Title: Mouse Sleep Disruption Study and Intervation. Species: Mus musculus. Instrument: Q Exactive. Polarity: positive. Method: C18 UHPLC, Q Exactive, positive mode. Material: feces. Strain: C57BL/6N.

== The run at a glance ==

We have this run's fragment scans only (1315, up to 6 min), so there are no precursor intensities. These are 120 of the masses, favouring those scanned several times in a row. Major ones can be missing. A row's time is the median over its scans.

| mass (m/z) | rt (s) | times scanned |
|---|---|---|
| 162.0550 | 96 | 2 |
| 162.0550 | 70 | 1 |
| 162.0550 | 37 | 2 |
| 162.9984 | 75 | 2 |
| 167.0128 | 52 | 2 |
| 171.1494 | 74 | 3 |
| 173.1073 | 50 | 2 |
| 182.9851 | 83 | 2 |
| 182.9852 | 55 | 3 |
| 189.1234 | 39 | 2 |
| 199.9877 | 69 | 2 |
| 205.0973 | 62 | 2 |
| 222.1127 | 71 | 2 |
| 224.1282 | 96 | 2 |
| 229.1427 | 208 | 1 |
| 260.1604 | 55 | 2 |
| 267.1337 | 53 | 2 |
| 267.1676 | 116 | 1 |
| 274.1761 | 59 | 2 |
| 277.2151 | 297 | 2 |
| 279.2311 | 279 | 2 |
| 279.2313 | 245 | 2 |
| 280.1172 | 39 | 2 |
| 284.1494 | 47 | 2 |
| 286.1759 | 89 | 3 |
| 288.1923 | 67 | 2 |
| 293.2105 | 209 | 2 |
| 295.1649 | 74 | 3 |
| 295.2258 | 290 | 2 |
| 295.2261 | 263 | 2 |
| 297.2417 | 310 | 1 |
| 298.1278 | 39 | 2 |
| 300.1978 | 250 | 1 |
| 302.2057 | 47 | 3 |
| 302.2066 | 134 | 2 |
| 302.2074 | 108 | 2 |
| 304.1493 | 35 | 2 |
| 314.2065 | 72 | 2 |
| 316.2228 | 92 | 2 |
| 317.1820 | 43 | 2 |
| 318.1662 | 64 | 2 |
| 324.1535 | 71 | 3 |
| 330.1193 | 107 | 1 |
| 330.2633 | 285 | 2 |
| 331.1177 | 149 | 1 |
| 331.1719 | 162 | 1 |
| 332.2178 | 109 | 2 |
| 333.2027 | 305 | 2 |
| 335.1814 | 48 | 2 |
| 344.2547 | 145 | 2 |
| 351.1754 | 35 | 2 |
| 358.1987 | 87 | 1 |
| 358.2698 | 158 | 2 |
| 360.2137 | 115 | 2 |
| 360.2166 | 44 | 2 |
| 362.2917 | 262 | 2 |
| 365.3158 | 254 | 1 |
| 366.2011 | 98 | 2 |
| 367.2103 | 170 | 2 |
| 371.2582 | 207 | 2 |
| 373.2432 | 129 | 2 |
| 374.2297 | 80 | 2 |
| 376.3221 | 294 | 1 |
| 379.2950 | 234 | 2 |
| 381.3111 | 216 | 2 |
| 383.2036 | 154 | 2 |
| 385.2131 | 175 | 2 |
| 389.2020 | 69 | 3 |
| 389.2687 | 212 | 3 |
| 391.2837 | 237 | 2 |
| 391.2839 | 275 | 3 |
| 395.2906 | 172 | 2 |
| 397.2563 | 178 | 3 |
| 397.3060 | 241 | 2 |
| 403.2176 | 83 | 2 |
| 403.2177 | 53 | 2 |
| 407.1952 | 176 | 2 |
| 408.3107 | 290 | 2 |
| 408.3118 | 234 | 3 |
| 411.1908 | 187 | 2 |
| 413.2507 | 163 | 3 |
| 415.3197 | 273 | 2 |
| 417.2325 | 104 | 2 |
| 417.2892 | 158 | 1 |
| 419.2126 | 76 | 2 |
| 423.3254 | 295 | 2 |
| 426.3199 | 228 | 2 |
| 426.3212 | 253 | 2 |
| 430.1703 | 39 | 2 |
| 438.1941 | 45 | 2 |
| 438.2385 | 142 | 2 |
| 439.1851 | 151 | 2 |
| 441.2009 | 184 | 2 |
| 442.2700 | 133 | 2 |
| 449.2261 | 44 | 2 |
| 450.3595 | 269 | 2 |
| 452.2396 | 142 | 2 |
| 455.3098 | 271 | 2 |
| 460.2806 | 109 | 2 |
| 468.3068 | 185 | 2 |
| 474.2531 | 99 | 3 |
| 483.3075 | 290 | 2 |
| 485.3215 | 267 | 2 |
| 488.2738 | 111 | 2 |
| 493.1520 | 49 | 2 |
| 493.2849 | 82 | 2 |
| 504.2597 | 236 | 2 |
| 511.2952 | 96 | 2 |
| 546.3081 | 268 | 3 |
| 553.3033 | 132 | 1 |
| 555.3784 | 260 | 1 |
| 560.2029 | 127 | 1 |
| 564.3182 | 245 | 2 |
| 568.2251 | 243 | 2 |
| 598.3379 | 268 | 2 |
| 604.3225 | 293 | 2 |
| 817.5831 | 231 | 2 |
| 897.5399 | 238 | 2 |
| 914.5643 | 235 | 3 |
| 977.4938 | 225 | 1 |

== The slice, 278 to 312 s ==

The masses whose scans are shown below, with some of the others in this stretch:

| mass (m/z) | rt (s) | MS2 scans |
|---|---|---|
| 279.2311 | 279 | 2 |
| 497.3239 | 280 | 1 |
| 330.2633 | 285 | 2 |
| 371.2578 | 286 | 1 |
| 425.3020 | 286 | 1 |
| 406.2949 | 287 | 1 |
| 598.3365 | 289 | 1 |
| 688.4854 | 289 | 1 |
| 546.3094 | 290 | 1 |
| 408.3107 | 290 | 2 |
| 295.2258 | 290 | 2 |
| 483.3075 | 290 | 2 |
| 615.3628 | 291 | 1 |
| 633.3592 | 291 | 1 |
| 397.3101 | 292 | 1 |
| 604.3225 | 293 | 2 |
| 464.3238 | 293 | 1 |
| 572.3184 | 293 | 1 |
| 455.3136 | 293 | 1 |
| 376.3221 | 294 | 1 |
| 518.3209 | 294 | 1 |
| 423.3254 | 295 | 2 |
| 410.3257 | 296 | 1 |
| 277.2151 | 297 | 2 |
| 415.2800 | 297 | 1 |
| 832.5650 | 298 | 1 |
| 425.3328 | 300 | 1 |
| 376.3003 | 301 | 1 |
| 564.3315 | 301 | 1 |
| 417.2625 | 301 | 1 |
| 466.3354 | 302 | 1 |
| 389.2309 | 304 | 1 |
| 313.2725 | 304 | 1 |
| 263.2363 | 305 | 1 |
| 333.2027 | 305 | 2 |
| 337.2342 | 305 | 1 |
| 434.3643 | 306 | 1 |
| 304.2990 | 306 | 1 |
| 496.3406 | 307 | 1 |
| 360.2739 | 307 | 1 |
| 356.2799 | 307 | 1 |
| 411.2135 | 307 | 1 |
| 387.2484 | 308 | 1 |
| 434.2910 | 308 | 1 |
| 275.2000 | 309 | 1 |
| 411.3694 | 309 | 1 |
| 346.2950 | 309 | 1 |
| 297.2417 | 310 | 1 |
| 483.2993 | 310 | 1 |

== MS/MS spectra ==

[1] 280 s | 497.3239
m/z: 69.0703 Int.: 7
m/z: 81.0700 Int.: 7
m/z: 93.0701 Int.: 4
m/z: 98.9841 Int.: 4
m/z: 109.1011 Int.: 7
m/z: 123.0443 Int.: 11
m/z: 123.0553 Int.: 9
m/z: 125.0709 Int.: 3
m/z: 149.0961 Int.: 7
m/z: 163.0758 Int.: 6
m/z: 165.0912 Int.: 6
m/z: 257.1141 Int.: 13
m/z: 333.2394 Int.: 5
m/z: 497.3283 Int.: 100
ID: By mass alone: 109.1011 C8H13+, 93.0701 C7H9+, 81.0700 C6H9+, 69.0703 C5H9+.

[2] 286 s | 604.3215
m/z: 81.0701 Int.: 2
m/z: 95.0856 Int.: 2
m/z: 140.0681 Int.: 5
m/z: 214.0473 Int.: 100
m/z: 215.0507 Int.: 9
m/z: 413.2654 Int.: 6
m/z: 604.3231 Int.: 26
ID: Ion C34H47NNaO7+, likely [M+Na]+ of C34H47NO7; structure open. A better scan would help confirm this.
Assigned peaks:
  140.0681 C5H11NNaO2+
  214.0473 C10H9NNaO3+
  413.2654 C24H38NaO4+
  604.3231 precursor
Possible structures for C34H47NO7 [M+Na]+ (probability):
  12% CC(CCC(=O)O)C1CCC2C3C(O)CC4CC(OC(=O)CC5C(=O)Nc6ccccc65)CCC4(C)C3CC(O)C12C (in silico)
  88% none of these

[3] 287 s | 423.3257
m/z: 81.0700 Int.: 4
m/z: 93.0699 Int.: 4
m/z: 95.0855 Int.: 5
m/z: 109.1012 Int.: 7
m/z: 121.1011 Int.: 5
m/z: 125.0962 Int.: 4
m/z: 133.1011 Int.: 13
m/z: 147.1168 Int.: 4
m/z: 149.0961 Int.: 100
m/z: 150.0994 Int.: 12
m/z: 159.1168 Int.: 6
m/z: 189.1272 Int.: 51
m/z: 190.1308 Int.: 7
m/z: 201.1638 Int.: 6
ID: Best ion formula, uncertain: C29H43O2+.
Assigned peaks:
  81.0700 C6H9+
  93.0699 C7H9+
  95.0855 C7H11+
  109.1012 C8H13+
  121.1011 C9H13+
  133.1011 C10H13+
  149.0961 C10H13O+
  159.1168 C12H15+
  189.1272 C13H17O+
  201.1638 C15H21+

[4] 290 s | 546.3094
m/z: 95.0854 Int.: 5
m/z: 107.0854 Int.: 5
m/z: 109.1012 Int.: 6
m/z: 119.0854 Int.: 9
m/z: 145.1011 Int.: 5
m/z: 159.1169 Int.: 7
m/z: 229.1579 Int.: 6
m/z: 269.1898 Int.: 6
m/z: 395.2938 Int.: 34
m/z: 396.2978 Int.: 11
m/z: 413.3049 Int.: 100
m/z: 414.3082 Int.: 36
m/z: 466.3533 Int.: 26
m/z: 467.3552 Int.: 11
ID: Best ion formula, uncertain: C27H48NO8S+. A better scan would help confirm this.

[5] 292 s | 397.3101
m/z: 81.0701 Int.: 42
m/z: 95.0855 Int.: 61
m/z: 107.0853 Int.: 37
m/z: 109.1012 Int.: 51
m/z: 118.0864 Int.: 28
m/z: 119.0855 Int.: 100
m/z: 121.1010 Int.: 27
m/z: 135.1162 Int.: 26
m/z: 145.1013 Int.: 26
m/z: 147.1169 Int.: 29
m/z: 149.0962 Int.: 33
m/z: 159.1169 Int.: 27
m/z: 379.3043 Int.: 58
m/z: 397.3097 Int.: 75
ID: Ion formula C27H41O2+; adduct and structure open.
Assigned peaks:
  81.0701 C6H9+
  95.0855 C7H11+
  107.0853 C8H11+
  109.1012 C8H13+
  119.0855 C9H11+
  121.1010 C9H13+
  135.1162 C10H15+
  145.1013 C11H13+
  147.1169 C11H15+
  149.0962 C10H13O+
  159.1169 C12H15+
  397.3097 precursor

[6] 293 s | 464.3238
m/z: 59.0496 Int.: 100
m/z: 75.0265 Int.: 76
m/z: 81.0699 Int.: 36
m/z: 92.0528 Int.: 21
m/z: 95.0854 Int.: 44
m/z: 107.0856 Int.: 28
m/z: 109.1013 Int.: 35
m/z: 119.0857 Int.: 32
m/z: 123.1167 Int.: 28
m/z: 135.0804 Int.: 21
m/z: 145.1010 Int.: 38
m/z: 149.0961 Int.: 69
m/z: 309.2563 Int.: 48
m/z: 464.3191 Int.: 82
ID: By mass alone: 145.1010 C11H13+, 123.1167 C9H15+, 119.0857 C9H11+, 109.1013 C8H13+, 107.0856 C8H11+, 95.0854 C7H11+, 81.0699 C6H9+, 59.0496 C3H7O+.

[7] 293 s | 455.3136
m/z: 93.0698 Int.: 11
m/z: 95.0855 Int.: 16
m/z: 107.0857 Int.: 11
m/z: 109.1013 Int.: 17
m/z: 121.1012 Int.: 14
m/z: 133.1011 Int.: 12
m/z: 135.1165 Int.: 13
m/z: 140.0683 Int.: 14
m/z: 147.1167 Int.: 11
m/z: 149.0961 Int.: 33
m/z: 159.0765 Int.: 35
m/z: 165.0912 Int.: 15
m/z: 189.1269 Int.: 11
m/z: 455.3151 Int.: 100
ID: Candidate ion formulas, none certain: C24H43N2O6+ 0.22. By mass alone: 147.1167 C11H15+, 135.1165 C10H15+, 133.1011 C10H13+, 121.1012 C9H13+, 109.1013 C8H13+, 107.0857 C8H11+, 95.0855 C7H11+, 93.0698 C7H9+.

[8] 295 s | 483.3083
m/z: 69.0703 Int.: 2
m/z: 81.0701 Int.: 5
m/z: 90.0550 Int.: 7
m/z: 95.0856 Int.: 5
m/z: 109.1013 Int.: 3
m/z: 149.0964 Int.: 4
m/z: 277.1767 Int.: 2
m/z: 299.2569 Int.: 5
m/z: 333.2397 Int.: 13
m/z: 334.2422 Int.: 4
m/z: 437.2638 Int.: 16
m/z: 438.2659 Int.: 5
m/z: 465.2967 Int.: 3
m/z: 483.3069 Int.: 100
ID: Ion C28H44NaO5+, likely [M+Na]+ of C28H44O5; structure open.
Assigned peaks:
  69.0703 C5H9+
  81.0701 C6H9+
  95.0856 C7H11+
  109.1013 C8H13+
  149.0964 C10H13O+
  277.1767 C15H26NaO3+
  299.2569 C18H35O3+
  333.2397 C19H34NaO3+
  437.2638 C26H38NaO4+ (loss of C2H6O)
  465.2967 C28H42NaO4+ (loss of H2O)
  483.3069 precursor

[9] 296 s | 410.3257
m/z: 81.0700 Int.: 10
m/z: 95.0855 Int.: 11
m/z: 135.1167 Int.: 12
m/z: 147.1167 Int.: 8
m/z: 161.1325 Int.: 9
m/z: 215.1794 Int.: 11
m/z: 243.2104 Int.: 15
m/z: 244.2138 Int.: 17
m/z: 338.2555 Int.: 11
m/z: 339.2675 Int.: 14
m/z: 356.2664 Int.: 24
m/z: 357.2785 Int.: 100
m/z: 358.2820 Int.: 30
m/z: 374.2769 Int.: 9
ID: Ion C24H44NO4+, likely [M+NH4]+ of C24H40O4; structure open.
Assigned peaks:
  81.0700 C6H9+
  95.0855 C7H11+
  135.1167 C10H15+
  147.1167 C11H15+
  161.1325 C12H17+
  215.1794 C16H23+
  339.2675 C24H35O+
  357.2785 C24H37O2+ (loss of 2 H2O + NH3)
Possible structures for C24H40O4 [M+NH4]+ (probability):
  7% Deoxycholic acid, CC(CCC(=O)O)C1CCC2C3CCC4CC(O)CCC4(C)C3CC(O)C12C
  3% ChenoDeoxyCholic acid, CC(CCC(=O)O)C1CCC2C3C(O)CC4CC(O)CCC4(C)C3CCC12C
  3% Avideoxycholic acid, CC(CCC(=O)O)C1C(O)CC2C3CCC4CC(O)CCC4(C)C3CCC21C
  87% none of these

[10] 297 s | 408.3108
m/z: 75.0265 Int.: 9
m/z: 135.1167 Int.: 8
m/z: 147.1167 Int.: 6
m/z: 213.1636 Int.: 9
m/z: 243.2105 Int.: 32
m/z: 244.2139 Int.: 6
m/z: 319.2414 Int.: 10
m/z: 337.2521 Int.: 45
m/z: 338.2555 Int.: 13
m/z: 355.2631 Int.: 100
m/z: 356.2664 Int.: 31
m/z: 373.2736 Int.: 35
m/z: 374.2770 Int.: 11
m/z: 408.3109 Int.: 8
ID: [M+NH4]+ of C24H38O4; a weak lead is 7alpha-hydroxy-3-oxo-5beta-cholan-24-oate, CC(CCC(=O)O)C1CCC2C3C(O)CC4CC(=O)CCC4(C)C3CCC12C or something close to it.
Assigned peaks:
  135.1167 C10H15+
  147.1167 C11H15+
  213.1636 C16H21+
  243.2105 C18H27+
  319.2414 C24H31+
  337.2521 C24H33O+
  355.2631 C24H35O2+ (loss of 2 H2O + NH3)
  373.2736 C24H37O3+ (loss of H2O + NH3)
  408.3109 precursor

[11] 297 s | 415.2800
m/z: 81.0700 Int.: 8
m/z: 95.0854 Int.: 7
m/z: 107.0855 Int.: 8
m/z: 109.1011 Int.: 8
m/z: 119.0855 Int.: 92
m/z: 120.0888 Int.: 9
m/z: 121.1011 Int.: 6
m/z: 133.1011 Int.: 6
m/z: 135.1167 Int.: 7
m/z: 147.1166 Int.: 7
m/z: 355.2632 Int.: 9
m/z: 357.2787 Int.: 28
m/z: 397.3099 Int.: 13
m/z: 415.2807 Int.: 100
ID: Elutes with scan 9, and the two masses fit one molecule, C24H40O4, as [M+NH4]+ there and [M+Na]+ here. Tentatively Deoxycholic acid, CC(CCC(=O)O)C1CCC2C3CCC4CC(O)CCC4(C)C3CC(O)C12C (C24H40O4, [M+Na]+).
Assigned peaks:
  81.0700 C6H9+
  95.0854 C7H11+
  107.0855 C8H11+
  109.1011 C8H13+
  119.0855 C9H11+
  121.1011 C9H13+
  133.1011 C10H13+
  135.1167 C10H15+
  147.1166 C11H15+
  355.2632 C24H35O2+
  415.2807 precursor
Possible structures for C24H40O4 [M+Na]+ (probability):
  64% Deoxycholic acid, CC(CCC(=O)O)C1CCC2C3CCC4CC(O)CCC4(C)C3CC(O)C12C
  36% none of these

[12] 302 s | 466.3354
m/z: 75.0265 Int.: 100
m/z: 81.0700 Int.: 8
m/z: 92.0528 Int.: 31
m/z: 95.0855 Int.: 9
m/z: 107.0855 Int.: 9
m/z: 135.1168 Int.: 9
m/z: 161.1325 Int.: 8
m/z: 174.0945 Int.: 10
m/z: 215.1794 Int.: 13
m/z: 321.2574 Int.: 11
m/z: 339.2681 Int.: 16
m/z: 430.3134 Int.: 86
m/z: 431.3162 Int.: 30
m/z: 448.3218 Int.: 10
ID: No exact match. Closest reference: Met-DCA, CSCCC(NC(=O)CCC(C)C1CCC2C3CCC4CC(O)CCC4(C)C3CC(O)C12C)C(=O)O ([M+H]+ 524.3404), shifted by -58.0055 (-C2H2O2). So [M+H]+ of C27H47NO3S. Treat the relationship as a lead only.
Assigned peaks:
  75.0265 C3H7S+
  81.0700 C6H9+
  92.0528 C3H10NS+
  95.0855 C7H11+
  107.0855 C8H11+
  135.1168 C10H15+
  161.1325 C12H17+
  174.0945 C8H16NOS+
  215.1794 C16H23+
  321.2574 C24H33+
  339.2681 C24H35O+
  430.3134 C27H44NOS+ (loss of 2 H2O)

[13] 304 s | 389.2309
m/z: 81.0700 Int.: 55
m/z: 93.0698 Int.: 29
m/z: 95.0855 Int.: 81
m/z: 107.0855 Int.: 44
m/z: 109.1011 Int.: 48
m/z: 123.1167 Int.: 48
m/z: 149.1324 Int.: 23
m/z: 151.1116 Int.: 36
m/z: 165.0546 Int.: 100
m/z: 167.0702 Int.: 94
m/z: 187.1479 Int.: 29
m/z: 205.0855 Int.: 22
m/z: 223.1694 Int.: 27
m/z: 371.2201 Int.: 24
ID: Ion formula C23H33O5+; adduct and structure open.
Assigned peaks:
  81.0700 C6H9+
  93.0698 C7H9+
  95.0855 C7H11+
  107.0855 C8H11+
  109.1011 C8H13+
  123.1167 C9H15+
  149.1324 C11H17+
  151.1116 C10H15O+
  165.0546 C9H9O3+
  167.0702 C9H11O3+
  187.1479 C14H19+
  205.0855 C12H13O3+
  223.1694 C14H23O2+
  371.2201 C23H31O4+ (loss of H2O)

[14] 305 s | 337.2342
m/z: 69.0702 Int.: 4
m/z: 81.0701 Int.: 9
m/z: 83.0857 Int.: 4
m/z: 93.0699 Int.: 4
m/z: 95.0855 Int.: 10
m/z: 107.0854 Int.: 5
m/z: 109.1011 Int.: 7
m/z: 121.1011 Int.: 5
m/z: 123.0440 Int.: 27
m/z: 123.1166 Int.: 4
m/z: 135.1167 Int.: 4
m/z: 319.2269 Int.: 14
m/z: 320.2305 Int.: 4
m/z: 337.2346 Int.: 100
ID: Ion formula C20H33O4+; adduct and structure open.
Assigned peaks:
  69.0702 C5H9+
  81.0701 C6H9+
  83.0857 C6H11+
  93.0699 C7H9+
  95.0855 C7H11+
  107.0854 C8H11+
  109.1011 C8H13+
  121.1011 C9H13+
  123.0440 C7H7O2+
  123.1166 C9H15+
  135.1167 C10H15+
  319.2269 C20H31O3+ (loss of H2O)
  337.2346 precursor

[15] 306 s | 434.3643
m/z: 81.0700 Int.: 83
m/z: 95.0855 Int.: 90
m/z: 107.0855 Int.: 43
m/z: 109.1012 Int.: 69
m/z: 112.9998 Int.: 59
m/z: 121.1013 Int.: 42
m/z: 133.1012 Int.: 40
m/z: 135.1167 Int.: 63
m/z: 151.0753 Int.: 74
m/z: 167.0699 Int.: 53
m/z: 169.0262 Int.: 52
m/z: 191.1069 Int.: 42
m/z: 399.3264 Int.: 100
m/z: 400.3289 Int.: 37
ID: Ion formula C27H48NO3+; adduct and structure open. Likely class: Steroids and steroid derivatives.
Assigned peaks:
  81.0700 C6H9+
  95.0855 C7H11+
  107.0855 C8H11+
  109.1012 C8H13+
  121.1013 C9H13+
  133.1012 C10H13+
  135.1167 C10H15+
  151.0753 C9H11O2+
  167.0699 C9H11O3+
  191.1069 C12H15O2+
  399.3264 C27H43O2+ (loss of H2O + NH3)

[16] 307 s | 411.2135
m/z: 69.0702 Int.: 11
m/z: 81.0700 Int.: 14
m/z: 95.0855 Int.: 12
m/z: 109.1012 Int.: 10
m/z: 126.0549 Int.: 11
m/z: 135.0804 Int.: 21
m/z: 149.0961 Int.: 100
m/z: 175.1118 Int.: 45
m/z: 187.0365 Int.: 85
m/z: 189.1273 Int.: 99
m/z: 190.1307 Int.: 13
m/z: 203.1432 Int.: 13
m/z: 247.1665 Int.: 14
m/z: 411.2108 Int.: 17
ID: Ion C23H32NaO5+, likely [M+Na]+ of C23H32O5; structure open.
Assigned peaks:
  69.0702 C5H9+
  81.0700 C6H9+
  95.0855 C7H11+
  109.1012 C8H13+
  135.0804 C9H11O+
  149.0961 C10H13O+
  175.1118 C12H15O+
  187.0365 C9H8NaO3+
  189.1273 C13H17O+
  203.1432 C14H19O+
  247.1665 C14H24NaO2+
  411.2108 precursor

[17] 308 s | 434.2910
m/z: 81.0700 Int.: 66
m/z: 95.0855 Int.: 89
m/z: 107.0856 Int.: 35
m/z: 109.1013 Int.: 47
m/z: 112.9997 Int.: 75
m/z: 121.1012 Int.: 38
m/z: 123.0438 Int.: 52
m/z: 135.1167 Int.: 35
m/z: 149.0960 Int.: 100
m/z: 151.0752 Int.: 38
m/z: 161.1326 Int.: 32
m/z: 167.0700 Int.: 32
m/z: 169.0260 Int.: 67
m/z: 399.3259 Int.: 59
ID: Best ion formula, uncertain: C25H40NO5+.
Assigned peaks:
  81.0700 C6H9+
  95.0855 C7H11+
  107.0856 C8H11+
  109.1013 C8H13+
  121.1012 C9H13+
  123.0438 C7H7O2+
  135.1167 C10H15+
  149.0960 C10H13O+
  151.0752 C9H11O2+
  161.1326 C12H17+
  167.0700 C9H11O3+
Possible structures for C25H36O5 [M+NH4]+ (probability):
  26% manoalide, CC(=CCCC1=CCC(C2=CC(=O)OC2O)OC1O)CCC1=C(C)CCCC1(C)C
  74% none of these

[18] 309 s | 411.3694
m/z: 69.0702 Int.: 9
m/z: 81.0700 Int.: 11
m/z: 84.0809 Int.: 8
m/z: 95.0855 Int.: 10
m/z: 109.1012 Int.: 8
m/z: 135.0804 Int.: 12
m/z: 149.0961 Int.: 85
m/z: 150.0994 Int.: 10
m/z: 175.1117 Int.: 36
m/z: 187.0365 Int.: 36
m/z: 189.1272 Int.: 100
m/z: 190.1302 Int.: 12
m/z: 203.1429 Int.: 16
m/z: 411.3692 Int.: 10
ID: Candidate ion formulas, none certain: C23H47N4O2+ 0.11. By mass alone: 109.1012 C8H13+, 95.0855 C7H11+, 84.0809 C5H10N+, 81.0700 C6H9+, 69.0702 C5H9+.

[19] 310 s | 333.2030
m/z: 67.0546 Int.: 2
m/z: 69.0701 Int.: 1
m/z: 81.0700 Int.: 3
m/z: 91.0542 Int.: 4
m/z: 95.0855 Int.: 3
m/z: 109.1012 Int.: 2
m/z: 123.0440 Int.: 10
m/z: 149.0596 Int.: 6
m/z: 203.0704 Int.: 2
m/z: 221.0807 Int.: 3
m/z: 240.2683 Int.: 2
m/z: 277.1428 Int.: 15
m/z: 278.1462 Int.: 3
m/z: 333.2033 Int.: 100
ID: Best ion formula, uncertain: C18H30NaO4+. This ion alone may not settle the call.
Assigned peaks:
  67.0546 C5H7+
  69.0701 C5H9+
  81.0700 C6H9+
  91.0542 C7H7+
  95.0855 C7H11+
  109.1012 C8H13+
  123.0440 C7H7O2+
  149.0596 C9H9O2+
  277.1428 C14H22NaO4+ (loss of C4H8)
  333.2033 precursor

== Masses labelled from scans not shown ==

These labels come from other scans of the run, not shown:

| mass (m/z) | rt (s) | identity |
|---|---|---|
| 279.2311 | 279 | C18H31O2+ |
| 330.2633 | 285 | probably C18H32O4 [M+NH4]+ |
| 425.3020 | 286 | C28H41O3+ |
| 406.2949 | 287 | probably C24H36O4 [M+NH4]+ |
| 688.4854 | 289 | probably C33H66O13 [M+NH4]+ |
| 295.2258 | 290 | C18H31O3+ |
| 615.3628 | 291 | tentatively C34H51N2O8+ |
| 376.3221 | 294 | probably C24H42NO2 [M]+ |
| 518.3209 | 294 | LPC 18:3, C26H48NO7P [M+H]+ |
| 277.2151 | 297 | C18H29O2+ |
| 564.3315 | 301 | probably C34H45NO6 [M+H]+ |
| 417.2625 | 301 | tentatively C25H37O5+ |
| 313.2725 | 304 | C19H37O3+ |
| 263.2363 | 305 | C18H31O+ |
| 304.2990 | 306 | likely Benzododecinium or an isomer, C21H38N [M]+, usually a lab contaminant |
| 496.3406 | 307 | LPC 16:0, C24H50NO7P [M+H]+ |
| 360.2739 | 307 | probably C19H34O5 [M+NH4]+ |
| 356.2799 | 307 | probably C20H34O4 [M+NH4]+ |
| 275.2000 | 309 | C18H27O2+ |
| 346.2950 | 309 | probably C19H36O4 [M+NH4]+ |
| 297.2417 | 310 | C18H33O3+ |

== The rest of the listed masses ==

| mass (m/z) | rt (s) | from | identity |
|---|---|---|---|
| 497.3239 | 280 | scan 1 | unknown |
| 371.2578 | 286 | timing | probably [M+H-H2O]+ of the molecule that gives 406.2949 (C24H36O4) |
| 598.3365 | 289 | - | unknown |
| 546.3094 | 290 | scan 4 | tentatively C27H48NO8S+ |
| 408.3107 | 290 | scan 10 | tentatively 7alpha-hydroxy-3-oxo-5beta-cholan-24-oate or an isomer, C24H38O4 [M+NH4]+ |
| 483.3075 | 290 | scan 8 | probably C28H44O5 [M+Na]+ |
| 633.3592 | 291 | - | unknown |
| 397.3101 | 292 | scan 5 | C27H41O2+ |
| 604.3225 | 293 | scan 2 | probably C34H47NO7 [M+Na]+ |
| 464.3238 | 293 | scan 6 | unknown |
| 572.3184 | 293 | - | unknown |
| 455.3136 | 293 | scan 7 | unknown |
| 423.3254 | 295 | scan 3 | tentatively C29H43O2+ |
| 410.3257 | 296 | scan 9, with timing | probably [M+NH4]+ of the molecule that gives 415.2800 (tentatively Deoxycholic acid) |
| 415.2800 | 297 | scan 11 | tentatively Deoxycholic acid, C24H40O4 [M+Na]+ |
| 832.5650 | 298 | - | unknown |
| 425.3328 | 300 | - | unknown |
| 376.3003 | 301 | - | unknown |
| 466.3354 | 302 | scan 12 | probably C27H47NO3S [M+H]+ |
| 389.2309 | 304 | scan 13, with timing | probably [M+H]+ of the molecule that gives 411.2135 (C23H32O5) |
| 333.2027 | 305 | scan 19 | tentatively C18H30NaO4+ |
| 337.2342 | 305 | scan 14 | C20H33O4+ |
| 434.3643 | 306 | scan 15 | C27H48NO3+ |
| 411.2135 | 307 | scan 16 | probably C23H32O5 [M+Na]+ |
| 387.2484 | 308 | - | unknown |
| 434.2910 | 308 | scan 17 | tentatively C25H40NO5+ |
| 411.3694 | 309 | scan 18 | unknown |
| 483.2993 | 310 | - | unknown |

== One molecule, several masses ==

- At 287 s, 2 masses probably come from one molecule, C24H36O4: 406.2949 [M+NH4]+ and 371.2578 [M+H-H2O]+.
- At 297 s, 2 masses probably come from one molecule, tentatively Deoxycholic acid (C24H40O4): 415.2800 [M+Na]+ and 410.3257 [M+NH4]+.
- At 307 s, 2 masses probably come from one molecule, C23H32O5: 411.2135 [M+Na]+ and 389.2309 [M+H]+.